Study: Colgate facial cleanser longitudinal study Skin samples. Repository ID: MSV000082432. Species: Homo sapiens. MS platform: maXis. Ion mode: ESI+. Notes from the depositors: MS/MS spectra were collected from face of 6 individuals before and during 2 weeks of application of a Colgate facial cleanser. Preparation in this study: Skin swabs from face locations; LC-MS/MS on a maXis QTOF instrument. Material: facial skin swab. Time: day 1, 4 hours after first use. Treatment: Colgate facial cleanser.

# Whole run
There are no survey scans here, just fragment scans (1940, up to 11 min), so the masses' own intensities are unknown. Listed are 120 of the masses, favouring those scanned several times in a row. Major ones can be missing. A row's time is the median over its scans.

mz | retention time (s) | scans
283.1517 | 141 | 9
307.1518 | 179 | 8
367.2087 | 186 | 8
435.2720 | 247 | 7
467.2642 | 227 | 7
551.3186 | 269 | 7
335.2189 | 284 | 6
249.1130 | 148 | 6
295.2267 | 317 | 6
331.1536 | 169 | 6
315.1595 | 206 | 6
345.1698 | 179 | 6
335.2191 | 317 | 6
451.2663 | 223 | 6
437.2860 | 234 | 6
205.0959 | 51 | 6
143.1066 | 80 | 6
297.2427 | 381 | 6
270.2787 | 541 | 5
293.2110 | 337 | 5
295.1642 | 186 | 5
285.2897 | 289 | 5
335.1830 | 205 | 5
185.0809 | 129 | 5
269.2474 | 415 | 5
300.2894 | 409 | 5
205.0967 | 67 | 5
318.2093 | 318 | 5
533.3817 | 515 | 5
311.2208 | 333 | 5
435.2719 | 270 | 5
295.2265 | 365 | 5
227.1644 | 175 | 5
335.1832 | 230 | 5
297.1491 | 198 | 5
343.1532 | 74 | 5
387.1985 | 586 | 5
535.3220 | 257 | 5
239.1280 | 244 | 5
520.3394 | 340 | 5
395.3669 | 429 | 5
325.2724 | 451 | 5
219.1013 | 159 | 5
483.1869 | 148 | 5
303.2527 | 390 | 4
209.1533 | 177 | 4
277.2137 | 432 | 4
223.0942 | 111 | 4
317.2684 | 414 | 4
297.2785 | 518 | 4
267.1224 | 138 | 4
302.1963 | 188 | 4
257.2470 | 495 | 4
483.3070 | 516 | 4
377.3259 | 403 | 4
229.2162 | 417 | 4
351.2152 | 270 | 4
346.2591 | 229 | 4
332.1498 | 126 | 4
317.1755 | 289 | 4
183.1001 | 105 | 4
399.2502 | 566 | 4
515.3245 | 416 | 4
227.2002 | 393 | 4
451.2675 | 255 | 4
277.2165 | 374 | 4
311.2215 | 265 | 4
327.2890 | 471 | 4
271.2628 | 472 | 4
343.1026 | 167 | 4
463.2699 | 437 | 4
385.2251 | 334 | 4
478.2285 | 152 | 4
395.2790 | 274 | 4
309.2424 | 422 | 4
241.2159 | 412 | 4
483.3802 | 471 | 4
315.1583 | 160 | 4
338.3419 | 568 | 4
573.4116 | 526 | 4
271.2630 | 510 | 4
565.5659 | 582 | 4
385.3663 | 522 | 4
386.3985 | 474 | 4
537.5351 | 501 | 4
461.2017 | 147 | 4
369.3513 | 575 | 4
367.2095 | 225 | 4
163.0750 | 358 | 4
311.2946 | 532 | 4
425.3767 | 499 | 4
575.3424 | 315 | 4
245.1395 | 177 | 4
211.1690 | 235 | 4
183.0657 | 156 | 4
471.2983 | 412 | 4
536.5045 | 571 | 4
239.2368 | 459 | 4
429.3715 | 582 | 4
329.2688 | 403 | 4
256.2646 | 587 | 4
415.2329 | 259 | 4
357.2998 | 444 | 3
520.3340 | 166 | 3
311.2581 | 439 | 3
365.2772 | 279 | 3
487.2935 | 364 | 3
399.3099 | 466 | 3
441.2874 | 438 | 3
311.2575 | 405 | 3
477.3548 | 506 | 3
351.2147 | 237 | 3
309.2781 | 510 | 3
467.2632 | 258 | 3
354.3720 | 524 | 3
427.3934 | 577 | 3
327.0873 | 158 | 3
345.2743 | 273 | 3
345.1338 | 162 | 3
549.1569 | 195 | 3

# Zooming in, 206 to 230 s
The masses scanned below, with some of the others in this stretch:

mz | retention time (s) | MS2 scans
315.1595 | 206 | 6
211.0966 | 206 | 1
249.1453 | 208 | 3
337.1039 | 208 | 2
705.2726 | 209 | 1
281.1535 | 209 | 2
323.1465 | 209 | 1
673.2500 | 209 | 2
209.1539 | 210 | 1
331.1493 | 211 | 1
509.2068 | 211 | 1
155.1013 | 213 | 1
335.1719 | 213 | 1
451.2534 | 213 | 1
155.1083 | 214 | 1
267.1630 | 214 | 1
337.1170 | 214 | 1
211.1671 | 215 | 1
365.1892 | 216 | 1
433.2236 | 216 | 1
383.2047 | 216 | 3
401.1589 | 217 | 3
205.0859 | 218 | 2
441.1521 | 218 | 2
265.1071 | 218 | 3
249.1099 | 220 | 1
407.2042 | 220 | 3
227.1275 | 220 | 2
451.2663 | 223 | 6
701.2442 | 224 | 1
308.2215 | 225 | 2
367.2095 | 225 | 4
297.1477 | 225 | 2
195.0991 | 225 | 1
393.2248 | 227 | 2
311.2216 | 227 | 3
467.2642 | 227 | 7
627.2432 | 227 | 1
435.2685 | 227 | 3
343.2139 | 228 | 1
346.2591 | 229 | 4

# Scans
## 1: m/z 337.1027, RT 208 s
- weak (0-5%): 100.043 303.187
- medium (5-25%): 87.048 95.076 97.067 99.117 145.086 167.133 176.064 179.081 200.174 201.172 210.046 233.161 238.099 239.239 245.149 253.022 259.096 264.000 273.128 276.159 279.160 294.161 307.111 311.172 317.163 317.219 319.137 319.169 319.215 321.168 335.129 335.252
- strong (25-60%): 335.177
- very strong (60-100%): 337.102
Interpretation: Ion formula probably C18H18NaO5+. This ion alone may not settle the call.

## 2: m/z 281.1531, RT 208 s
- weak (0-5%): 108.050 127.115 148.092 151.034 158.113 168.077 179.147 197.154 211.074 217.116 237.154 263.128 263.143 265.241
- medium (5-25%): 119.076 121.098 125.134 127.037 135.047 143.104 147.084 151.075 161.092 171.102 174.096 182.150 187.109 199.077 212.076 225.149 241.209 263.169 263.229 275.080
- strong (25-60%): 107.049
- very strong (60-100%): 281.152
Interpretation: Ion formula probably C19H21O2+.

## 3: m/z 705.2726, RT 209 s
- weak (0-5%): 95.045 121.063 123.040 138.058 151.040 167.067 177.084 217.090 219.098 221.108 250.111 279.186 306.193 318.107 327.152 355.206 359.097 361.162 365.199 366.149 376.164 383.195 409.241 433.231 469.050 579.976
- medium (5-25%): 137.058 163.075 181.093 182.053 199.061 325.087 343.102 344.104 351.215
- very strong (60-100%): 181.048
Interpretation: Ion C35H45O15+, likely [M+H]+ of C35H44O15; structure open. (p = 0.90). Likely class: Lignan glycosides. This scan alone may not settle the call.
Possible structures for C35H44O15 [M+H]+ (probability):
- 13% COc1cc(CC(CO)C(CO)Cc2ccc(OC3OC(COC(=O)c4cc(OC)c(O)c(OC)c4)C(O)C(O)C3O)c(OC)c2)ccc1O (in silico)
- 87% other

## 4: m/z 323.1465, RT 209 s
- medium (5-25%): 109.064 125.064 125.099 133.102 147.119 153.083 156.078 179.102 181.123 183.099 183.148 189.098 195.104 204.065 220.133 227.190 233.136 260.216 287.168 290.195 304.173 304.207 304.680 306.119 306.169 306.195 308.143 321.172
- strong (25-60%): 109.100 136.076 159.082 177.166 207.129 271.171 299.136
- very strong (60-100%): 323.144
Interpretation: Ion formula probably C15H24NaO6+. This spectrum alone may not be enough to confirm it. Some main peaks are unassigned, so the spectrum may be mixed.

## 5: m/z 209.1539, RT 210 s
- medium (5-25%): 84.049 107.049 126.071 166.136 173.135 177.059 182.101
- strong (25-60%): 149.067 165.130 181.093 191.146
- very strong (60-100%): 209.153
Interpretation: Ion formula probably C13H21O2+. This scan alone may not settle the call.

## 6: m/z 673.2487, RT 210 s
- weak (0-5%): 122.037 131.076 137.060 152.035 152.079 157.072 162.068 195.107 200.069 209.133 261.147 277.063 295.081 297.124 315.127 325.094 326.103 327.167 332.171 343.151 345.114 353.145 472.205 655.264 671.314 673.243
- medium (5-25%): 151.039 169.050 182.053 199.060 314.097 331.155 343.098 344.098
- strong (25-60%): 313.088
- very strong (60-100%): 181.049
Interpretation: Ion C34H41O14+, likely [M+H]+ of C34H40O14; structure open. (p = 0.90) Likely class: Tannins.

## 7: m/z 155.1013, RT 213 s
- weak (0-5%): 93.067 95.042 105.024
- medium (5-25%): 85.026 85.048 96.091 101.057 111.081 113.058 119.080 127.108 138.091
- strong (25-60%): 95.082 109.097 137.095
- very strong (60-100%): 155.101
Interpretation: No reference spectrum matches. Formula: undetermined. Losses from the precursor: 2 H2O to 119.080, CH2O2 to 109.097.

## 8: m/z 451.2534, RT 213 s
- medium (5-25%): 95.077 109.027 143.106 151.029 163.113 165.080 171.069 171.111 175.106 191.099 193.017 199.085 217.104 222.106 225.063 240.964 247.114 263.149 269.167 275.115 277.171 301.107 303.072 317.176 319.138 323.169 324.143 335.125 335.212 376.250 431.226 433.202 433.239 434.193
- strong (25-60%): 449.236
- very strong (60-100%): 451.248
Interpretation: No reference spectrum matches. Ranked ion formulas (unconfirmed): C22H35N4O6+ 0.10.

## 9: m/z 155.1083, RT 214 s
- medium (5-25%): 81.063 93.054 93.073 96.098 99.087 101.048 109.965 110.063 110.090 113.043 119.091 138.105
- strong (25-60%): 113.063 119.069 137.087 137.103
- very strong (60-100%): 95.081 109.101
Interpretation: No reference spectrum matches. Formula: undetermined. Low-mass fragments fit 109.101 C8H13+.

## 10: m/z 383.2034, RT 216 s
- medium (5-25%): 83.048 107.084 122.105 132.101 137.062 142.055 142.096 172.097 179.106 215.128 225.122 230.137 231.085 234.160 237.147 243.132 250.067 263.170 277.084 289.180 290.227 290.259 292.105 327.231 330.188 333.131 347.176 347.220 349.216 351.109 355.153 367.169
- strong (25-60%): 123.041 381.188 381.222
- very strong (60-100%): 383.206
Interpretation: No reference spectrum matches. Formula: undetermined. Losses from the precursor: H2S to 349.216, C6H10O4 to 237.147.

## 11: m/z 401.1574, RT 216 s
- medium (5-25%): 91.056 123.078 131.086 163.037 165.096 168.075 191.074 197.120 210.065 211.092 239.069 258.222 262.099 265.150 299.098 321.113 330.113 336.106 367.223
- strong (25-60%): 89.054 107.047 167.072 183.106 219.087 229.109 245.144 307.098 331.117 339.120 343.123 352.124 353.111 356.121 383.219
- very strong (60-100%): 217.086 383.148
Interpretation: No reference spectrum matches. Ranked ion formulas (unconfirmed): C21H20F3N4O+ 0.88. Top candidate: [M+H]+ of C21H19F3N4O. Losses from the precursor: H2O to 383.148. Low-mass fragments fit 131.086 C10H11+.

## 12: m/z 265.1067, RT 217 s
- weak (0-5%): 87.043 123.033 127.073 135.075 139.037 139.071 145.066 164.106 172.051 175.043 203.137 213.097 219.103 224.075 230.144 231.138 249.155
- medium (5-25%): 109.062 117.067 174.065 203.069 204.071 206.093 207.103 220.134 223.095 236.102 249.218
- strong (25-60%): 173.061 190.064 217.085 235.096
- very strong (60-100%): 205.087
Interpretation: The ion is C14H17O5+. (p = 0.99)

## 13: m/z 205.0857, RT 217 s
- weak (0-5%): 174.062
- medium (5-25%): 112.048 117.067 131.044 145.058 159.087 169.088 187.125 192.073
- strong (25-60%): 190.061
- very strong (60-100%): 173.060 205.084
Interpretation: Ion C12H13O3+, likely [M+H]+ of C12H12O3; structure open. (p = 0.88).
Possible structures for C12H12O3 [M+H]+ (probability):
- 7% 1-Naphthalenol, 4,8-dimethoxy-, COc1ccc(O)c2c(OC)cccc12
- 4% methyl (E)-3-(3-formyl-4-methylphenyl)prop-2-enoate, COC(=O)C=Cc1ccc(C)c(C=O)c1
- 89% other

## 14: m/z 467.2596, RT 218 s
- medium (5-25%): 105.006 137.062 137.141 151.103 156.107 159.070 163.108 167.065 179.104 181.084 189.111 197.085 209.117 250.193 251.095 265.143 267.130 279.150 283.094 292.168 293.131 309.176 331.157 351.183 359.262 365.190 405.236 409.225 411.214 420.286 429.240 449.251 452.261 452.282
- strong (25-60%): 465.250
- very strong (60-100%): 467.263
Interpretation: Ion formula probably C23H40NaO8+. This spectrum alone may not be enough to confirm it.

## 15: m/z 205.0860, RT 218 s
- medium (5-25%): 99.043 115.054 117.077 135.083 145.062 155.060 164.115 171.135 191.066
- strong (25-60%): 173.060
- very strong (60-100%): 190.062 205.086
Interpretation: The ion is C12H13O3+. (p = 1.00)

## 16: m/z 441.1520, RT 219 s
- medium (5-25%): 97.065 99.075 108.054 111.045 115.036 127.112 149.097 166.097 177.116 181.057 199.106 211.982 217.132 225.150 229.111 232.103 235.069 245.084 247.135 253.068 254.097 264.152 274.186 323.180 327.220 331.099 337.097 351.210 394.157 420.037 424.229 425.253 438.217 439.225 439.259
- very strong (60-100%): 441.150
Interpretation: Ion formula probably C22H26NaO8+. This scan alone may not settle the call.

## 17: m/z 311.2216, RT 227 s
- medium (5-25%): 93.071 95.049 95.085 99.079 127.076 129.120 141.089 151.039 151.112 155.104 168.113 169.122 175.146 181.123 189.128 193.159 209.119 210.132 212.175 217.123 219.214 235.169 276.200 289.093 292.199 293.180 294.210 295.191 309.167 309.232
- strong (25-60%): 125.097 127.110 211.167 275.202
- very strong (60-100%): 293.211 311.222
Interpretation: The ion is C18H31O4+. (p = 0.99)

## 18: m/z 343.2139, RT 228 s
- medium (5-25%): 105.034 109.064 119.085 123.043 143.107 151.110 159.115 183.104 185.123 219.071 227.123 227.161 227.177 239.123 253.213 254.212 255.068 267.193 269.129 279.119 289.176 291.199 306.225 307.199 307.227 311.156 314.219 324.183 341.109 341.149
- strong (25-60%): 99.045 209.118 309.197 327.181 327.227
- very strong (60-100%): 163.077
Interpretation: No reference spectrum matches. Formula: undetermined. Low-mass fragments fit 143.107 C8H15O2+, 119.085 C9H11+.

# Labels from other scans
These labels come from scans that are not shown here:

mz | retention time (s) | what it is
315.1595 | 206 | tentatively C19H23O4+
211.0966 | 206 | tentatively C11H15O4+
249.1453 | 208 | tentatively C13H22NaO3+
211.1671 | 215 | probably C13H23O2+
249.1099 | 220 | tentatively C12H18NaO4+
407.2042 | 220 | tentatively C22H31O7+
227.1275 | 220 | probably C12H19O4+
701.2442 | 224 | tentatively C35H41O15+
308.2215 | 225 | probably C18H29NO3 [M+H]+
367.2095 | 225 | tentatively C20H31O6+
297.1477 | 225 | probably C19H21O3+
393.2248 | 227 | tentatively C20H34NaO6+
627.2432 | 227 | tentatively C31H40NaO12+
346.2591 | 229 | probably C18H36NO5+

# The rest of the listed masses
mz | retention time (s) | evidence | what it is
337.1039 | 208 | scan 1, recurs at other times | tentatively C18H18NaO5+ (perhaps background, or a peak's tail)
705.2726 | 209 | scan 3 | probably C35H44O15 [M+H]+
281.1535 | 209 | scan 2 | tentatively C19H21O2+
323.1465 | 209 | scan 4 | tentatively C15H24NaO6+ (the spectrum may be mixed)
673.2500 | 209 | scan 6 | probably C34H40O14 [M+H]+
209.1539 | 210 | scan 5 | tentatively C13H21O2+
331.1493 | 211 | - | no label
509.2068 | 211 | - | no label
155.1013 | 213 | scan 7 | no label
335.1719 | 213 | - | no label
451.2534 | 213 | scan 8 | no label
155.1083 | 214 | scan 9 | no label
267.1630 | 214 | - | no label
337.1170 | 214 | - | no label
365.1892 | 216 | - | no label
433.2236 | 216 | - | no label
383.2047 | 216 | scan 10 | no label
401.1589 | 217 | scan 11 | no label
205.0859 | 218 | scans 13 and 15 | probably C12H12O3 [M+H]+
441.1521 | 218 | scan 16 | tentatively C22H26NaO8+
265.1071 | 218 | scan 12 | C14H17O5+
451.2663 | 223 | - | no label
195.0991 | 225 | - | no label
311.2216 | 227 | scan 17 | C18H31O4+
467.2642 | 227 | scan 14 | tentatively C23H40NaO8+
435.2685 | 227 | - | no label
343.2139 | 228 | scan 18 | no label